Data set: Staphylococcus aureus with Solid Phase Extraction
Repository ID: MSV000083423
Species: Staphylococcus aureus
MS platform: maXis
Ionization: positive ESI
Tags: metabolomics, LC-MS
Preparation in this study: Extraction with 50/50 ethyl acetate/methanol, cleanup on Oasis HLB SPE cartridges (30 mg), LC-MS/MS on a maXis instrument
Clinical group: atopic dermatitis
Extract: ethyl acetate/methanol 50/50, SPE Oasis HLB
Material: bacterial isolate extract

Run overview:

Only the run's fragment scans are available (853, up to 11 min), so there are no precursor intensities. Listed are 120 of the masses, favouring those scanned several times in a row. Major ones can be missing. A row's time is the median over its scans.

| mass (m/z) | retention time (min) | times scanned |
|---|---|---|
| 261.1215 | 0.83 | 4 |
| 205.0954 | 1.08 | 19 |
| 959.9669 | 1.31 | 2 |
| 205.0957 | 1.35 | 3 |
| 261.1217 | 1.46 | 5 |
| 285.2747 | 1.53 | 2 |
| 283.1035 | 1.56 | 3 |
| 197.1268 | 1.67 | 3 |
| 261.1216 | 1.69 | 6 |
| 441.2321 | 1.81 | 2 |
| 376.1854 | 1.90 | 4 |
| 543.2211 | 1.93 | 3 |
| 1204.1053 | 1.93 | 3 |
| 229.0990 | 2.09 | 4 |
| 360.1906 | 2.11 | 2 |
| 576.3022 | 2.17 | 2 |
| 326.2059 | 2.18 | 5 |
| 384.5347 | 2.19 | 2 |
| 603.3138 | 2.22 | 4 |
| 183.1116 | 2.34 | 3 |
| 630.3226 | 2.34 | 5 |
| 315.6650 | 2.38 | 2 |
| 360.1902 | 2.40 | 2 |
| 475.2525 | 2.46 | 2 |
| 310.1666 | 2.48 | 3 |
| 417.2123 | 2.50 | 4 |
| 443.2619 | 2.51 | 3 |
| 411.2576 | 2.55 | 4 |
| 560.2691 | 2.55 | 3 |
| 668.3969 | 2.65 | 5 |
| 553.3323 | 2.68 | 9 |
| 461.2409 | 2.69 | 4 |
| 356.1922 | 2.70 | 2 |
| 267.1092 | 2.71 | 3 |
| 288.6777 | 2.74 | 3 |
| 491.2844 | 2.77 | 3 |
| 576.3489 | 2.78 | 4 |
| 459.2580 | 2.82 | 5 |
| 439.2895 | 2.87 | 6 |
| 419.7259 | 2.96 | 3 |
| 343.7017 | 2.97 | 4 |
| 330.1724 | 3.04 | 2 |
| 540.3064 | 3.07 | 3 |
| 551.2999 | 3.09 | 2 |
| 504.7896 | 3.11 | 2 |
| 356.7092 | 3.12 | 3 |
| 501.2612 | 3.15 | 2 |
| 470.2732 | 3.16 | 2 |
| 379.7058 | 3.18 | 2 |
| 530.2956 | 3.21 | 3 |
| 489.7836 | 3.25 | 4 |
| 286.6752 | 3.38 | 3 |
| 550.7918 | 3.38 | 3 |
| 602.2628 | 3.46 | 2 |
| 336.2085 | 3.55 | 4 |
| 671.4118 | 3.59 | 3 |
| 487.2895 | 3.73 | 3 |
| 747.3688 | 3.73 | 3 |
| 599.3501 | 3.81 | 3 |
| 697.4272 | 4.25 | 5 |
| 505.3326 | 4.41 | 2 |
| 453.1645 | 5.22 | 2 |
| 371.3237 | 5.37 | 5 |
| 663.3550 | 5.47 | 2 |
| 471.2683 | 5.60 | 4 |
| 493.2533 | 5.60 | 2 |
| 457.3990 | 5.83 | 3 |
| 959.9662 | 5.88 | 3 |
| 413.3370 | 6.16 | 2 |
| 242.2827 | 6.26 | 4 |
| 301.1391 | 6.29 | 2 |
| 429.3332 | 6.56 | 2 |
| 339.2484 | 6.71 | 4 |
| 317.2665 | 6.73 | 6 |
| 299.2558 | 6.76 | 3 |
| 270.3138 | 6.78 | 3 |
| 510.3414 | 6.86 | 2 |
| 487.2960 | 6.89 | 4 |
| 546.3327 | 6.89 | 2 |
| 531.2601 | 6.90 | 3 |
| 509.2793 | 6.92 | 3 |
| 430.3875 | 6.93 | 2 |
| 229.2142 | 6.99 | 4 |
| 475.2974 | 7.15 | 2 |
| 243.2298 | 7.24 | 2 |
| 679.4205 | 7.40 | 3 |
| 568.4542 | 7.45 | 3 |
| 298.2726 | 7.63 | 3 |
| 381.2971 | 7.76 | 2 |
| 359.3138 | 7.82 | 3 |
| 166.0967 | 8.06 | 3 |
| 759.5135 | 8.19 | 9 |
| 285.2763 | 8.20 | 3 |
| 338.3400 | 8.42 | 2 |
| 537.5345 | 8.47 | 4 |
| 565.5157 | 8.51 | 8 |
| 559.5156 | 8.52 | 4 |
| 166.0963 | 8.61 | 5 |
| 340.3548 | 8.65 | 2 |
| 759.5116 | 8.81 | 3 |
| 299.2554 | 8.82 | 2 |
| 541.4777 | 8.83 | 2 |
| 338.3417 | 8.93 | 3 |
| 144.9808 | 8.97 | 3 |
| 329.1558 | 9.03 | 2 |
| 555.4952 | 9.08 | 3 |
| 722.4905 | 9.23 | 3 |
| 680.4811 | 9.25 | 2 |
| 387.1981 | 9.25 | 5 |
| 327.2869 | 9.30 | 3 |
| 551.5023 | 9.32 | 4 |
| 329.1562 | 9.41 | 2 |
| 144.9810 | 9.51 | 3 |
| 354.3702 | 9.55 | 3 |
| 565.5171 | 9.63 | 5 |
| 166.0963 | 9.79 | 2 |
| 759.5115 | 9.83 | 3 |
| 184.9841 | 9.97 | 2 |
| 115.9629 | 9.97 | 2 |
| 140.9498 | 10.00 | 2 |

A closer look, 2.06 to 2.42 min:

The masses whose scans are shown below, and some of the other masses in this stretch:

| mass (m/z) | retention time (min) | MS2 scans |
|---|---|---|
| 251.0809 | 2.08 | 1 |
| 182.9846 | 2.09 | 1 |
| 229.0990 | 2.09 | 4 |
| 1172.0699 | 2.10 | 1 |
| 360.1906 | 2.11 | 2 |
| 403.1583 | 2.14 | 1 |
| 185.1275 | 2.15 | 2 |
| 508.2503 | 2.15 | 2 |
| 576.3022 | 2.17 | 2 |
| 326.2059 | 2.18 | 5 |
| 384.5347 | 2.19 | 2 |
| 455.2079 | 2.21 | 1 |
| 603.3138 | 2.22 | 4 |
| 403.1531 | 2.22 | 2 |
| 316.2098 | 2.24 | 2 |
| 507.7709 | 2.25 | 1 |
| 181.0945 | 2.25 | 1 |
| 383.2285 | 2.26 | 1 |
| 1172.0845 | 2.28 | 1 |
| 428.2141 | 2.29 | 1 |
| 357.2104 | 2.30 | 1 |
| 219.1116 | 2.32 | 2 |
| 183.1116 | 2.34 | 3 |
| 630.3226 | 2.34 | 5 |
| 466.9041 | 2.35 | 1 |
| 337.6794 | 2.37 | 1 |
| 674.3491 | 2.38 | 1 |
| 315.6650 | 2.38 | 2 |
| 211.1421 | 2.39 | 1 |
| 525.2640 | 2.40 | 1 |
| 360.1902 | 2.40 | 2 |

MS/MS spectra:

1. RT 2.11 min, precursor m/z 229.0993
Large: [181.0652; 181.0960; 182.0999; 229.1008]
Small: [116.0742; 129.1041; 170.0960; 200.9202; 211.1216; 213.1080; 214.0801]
Ion C10H17N2O2S+, likely [M+H]+ of C10H16N2O2S; structure open. This scan alone may not settle the call.
Annotated peaks:
- 229.1008 C10H17N2O2S+ (precursor)
- 181.0960 C9H13N2O2+
Structure candidates for C10H16N2O2S [M+H]+, most likely first:
- cyclo(methionylpropyl), CSCCC1NC(=O)C2CCCN2C1=O (21%)
- CSCCc1ncc(C(C)C)n(O)c1=O (4%)
- not listed (75%)

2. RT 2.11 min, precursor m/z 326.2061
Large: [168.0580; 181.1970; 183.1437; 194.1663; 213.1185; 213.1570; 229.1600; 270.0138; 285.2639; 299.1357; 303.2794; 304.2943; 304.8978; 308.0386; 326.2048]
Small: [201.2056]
Best ion formula, uncertain: C16H28N3O4+. This scan alone may not settle the call.

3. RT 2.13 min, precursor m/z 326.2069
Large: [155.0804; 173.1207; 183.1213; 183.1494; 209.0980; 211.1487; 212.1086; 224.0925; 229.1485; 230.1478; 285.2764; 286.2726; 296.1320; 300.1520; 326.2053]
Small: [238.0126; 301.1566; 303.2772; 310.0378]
Best ion formula, uncertain: C16H28N3O4+. This scan alone may not settle the call.

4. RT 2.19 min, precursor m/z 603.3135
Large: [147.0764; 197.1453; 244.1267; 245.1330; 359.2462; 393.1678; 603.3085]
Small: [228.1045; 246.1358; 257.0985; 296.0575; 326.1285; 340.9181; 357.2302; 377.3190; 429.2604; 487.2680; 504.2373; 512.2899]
Tentatively CC(C)C(N)C(=O)N1CCCC1C(=O)NC(Cc1ccc(O)cc1)C(=O)N1CCCC1C(=O)NC(CCC(N)=O)C(=O)O or a related isomer (C29H42N6O8, [M+H]+). Class: Polypeptides. This scan alone may not settle the call.
Annotated peaks:
- 603.3085 C29H43N6O8+ (precursor)
- 504.2373 C25H34N3O8+
- 147.0764 C5H11N2O3+

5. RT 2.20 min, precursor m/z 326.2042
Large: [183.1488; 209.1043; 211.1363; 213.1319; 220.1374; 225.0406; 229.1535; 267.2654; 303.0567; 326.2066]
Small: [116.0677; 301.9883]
Ion C16H28N3O4+, likely [M+H]+ of C16H27N3O4; structure open. This scan alone may not settle the call.
Annotated peaks:
- 326.2066 C16H28N3O4+ (precursor)
- 229.1535 C11H21N2O3+
- 183.1488 C10H19N2O+
Structure candidates for C16H27N3O4 [M+H]+, most likely first:
- Pro-Leu-Pro, CC(C)CC(NC(=O)C1CCCN1)C(=O)N1CCCC1C(=O)O (19%)
- Pro-Ile-Pro, CCC(C)C(NC(=O)C1CCCN1)C(=O)N1CCCC1C(=O)O (12%)
- CC(C)C(NC(=O)C1CCN(C(=O)C2CCCN2)CC1)C(=O)O (3%)
- not listed (66%)

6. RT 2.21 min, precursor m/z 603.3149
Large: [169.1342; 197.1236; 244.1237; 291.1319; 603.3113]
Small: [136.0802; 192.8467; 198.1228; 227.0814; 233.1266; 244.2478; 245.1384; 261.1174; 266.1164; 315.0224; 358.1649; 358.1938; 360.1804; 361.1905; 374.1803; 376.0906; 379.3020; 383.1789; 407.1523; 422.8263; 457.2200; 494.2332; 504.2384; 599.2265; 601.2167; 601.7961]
Tentatively CC(C)C(N)C(=O)N1CCCC1C(=O)NC(Cc1ccc(O)cc1)C(=O)N1CCCC1C(=O)NC(CCC(N)=O)C(=O)O or a related isomer (C29H42N6O8, [M+H]+). Class: Polypeptides. This scan alone may not settle the call.
Annotated peaks:
- 603.3113 C29H43N6O8+ (precursor)
- 504.2384 C24H34N5O7+
- 494.2332 C26H32N5O5+
- 407.1523 C18H23N4O7+
- 376.0906 C15H14N5O7+
- 360.1804 C20H26NO5+
- 358.1649 C20H24NO5+
- 266.1164 C17H16NO2+
- 261.1174 C9H17N4O5+
- 244.2478 C12H30N5+
- 244.1237 C5H18N5O6+
- 233.1266 C13H17N2O2+
- 227.0814 C13H11N2O2+
- 198.1228 C9H16N3O2+
- 197.1236 C5H17N4O4+
- 169.1342 C9H17N2O+

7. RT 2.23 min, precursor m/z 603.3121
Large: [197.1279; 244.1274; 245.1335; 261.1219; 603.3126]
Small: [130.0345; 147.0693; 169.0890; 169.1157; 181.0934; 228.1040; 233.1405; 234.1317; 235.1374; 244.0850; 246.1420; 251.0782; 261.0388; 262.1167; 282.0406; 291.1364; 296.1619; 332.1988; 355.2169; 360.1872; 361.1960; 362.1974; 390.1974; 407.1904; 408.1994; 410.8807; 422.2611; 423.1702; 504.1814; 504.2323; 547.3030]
Ion C29H43N6O8+, likely [M+H]+ of C29H42N6O8; structure open.
Annotated peaks:
- 603.3126 C29H43N6O8+ (precursor)
- 261.1219 C14H17N2O3+
- 244.1274 C10H18N3O4+
- 233.1405 C12H17N4O+
- 197.1279 C10H17N2O2+
Structure candidates for C29H42N6O8 [M+H]+, most likely first:
- CC(C)C(N)C(=O)N1CCCC1C(=O)NC(Cc1ccc(O)cc1)C(=O)N1CCCC1C(=O)NC(CCC(N)=O)C(=O)O (38%)
- CC(C)C(NC(=O)C1CCCN1)C(=O)NC(Cc1ccc(O)cc1)C(=O)NC(CCC(N)=O)C(=O)N1CCCC1C(=O)O (in silico) (3%)
- not listed (59%)

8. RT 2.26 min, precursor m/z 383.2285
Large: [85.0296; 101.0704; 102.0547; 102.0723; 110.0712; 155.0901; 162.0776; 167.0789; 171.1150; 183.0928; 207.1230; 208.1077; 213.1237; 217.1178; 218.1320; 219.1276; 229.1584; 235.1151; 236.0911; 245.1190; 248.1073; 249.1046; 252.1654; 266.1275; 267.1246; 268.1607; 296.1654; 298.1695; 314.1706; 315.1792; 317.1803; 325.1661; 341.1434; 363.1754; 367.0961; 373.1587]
Low-mass fragments fit 102.0547 C4H8NO2+, 101.0704 C4H9N2O+, 85.0296 C4H5O2+.

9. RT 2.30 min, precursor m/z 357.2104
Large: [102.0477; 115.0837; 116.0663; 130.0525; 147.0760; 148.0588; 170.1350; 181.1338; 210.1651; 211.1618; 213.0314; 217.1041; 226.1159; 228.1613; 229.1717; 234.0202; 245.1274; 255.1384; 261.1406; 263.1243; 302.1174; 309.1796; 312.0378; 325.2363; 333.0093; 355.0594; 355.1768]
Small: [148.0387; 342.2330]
The ion is C16H29N4O5+. This scan alone may not settle the call.
Annotated peaks:
- 261.1406 C11H21N2O5+
- 245.1274 C14H17N2O2+
- 226.1159 C10H16N3O3+
- 181.1338 C10H17N2O+
- 148.0588 C5H10NO4+
- 148.0387 C8H6NO2+
- 147.0760 C5H11N2O3+

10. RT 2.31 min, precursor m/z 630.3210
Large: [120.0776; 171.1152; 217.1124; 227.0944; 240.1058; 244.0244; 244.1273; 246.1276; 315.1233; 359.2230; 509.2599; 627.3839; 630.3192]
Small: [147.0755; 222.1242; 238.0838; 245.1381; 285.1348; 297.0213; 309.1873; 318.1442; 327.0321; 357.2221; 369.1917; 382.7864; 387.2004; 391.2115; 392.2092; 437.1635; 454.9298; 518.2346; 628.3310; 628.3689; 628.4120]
Ion C30H44N7O8+, likely [M+H]+ of C30H43N7O8; structure open. Class: Polypeptides. This scan alone may not settle the call.
Annotated peaks:
- 630.3192 C30H44N7O8+ (precursor)
- 171.1152 C13H15+
- 147.0755 C5H11N2O3+
Structure candidates for C30H43N7O8 [M+H]+, most likely first:
- NCCCCC(NC(=O)C1CCC(=O)N1)C(=O)NC(Cc1ccccc1)C(=O)N1CCCC1C(=O)NC(CCC(N)=O)C(=O)O (in silico) (21%)
- not listed (79%)

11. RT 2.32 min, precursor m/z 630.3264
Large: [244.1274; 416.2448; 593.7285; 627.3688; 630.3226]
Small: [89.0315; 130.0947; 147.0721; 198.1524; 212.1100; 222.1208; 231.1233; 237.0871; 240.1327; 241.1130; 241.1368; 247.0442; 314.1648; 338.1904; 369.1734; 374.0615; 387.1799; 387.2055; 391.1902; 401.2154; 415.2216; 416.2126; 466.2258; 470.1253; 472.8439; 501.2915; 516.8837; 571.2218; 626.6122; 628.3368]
Ion C30H44N7O8+, likely [M+H]+ of C30H43N7O8; structure open. Class: Polypeptides. This scan alone may not settle the call.
Annotated peaks:
- 630.3226 C30H44N7O8+ (precursor)
- 374.0615 C16H12N3O8+
- 241.1368 C8H21N2O6+
- 241.1130 C6H17N4O6+
- 240.1327 C11H18N3O3+
Structure candidates for C30H43N7O8 [M+H]+, most likely first:
- NCCCCC(NC(=O)C1CCC(=O)N1)C(=O)NC(Cc1ccccc1)C(=O)N1CCCC1C(=O)NC(CCC(N)=O)C(=O)O (in silico) (21%)
- not listed (79%)

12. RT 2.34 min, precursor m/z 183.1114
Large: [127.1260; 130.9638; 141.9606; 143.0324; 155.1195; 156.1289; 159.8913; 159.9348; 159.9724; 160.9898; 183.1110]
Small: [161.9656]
The ion is C9H15N2O2+. This scan alone may not settle the call.

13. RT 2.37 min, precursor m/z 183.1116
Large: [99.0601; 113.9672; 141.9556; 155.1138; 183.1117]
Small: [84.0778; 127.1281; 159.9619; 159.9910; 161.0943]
The ion is C9H15N2O2+. This scan alone may not settle the call.

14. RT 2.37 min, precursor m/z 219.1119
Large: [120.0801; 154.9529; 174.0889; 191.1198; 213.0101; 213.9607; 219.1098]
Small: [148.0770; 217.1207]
Ion C12H15N2O2+, likely [M+H]+ of C12H14N2O2; structure open.

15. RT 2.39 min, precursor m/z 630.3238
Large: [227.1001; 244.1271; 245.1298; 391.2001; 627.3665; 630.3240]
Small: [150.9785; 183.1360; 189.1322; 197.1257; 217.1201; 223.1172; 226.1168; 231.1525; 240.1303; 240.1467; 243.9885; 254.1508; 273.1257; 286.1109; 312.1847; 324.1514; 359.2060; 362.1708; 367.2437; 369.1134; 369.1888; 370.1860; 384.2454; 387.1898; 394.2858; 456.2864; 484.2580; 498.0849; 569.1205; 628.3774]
Ion C30H44N7O8+, likely [M+H]+ of C30H43N7O8; structure open. This scan alone may not settle the call.
Structure candidates for C30H43N7O8 [M+H]+, most likely first:
- NCCCCC(NC(=O)C1CCC(=O)N1)C(=O)NC(Cc1ccccc1)C(=O)N1CCCC1C(=O)NC(CCC(N)=O)C(=O)O (in silico) (21%)
- not listed (79%)

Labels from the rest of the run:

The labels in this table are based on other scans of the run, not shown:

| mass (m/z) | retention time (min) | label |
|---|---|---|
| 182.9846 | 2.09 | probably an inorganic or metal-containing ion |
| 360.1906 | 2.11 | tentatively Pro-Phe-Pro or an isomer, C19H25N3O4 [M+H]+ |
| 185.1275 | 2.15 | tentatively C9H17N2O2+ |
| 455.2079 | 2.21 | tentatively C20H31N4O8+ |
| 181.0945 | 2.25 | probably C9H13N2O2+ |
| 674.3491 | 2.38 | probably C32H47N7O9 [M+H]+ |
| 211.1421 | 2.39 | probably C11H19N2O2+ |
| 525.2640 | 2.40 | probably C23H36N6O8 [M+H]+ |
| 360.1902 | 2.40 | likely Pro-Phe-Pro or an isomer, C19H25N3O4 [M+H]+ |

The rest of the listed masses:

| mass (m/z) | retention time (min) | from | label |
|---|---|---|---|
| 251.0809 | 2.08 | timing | probably [M+Na]+ of the molecule that gives 229.0990 (C10H16N2O2S) |
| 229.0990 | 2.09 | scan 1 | probably C10H16N2O2S [M+H]+ |
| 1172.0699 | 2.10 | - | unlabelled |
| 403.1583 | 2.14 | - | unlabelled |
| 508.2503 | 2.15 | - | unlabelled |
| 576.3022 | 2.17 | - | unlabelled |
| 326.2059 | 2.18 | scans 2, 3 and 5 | probably C16H27N3O4 [M+H]+ |
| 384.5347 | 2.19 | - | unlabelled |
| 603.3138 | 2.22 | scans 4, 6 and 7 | tentatively CC(C)C(N)C(=O)N1CCCC1C(=O)NC(Cc1ccc(O)cc1)C(=O)N1CCCC1C(=O)NC(CCC(N)=O)C(=O)O or an isomer, C29H42N6O8 [M+H]+ |
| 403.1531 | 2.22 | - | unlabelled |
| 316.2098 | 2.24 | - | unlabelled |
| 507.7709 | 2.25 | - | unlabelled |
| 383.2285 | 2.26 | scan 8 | unlabelled |
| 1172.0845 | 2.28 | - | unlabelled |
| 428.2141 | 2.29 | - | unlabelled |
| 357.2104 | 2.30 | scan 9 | probably C16H29N4O5+ |
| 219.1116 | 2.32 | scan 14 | probably C12H14N2O2 [M+H]+ |
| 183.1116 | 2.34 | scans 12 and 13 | probably C9H15N2O2+ |
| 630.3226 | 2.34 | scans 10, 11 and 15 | probably C30H43N7O8 [M+H]+ |
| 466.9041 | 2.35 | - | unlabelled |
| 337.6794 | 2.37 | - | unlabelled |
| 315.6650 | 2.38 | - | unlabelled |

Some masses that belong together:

- At 2.09 min, 2 masses probably come from one molecule, C10H16N2O2S: 229.0990 [M+H]+ and 251.0809 [M+Na]+.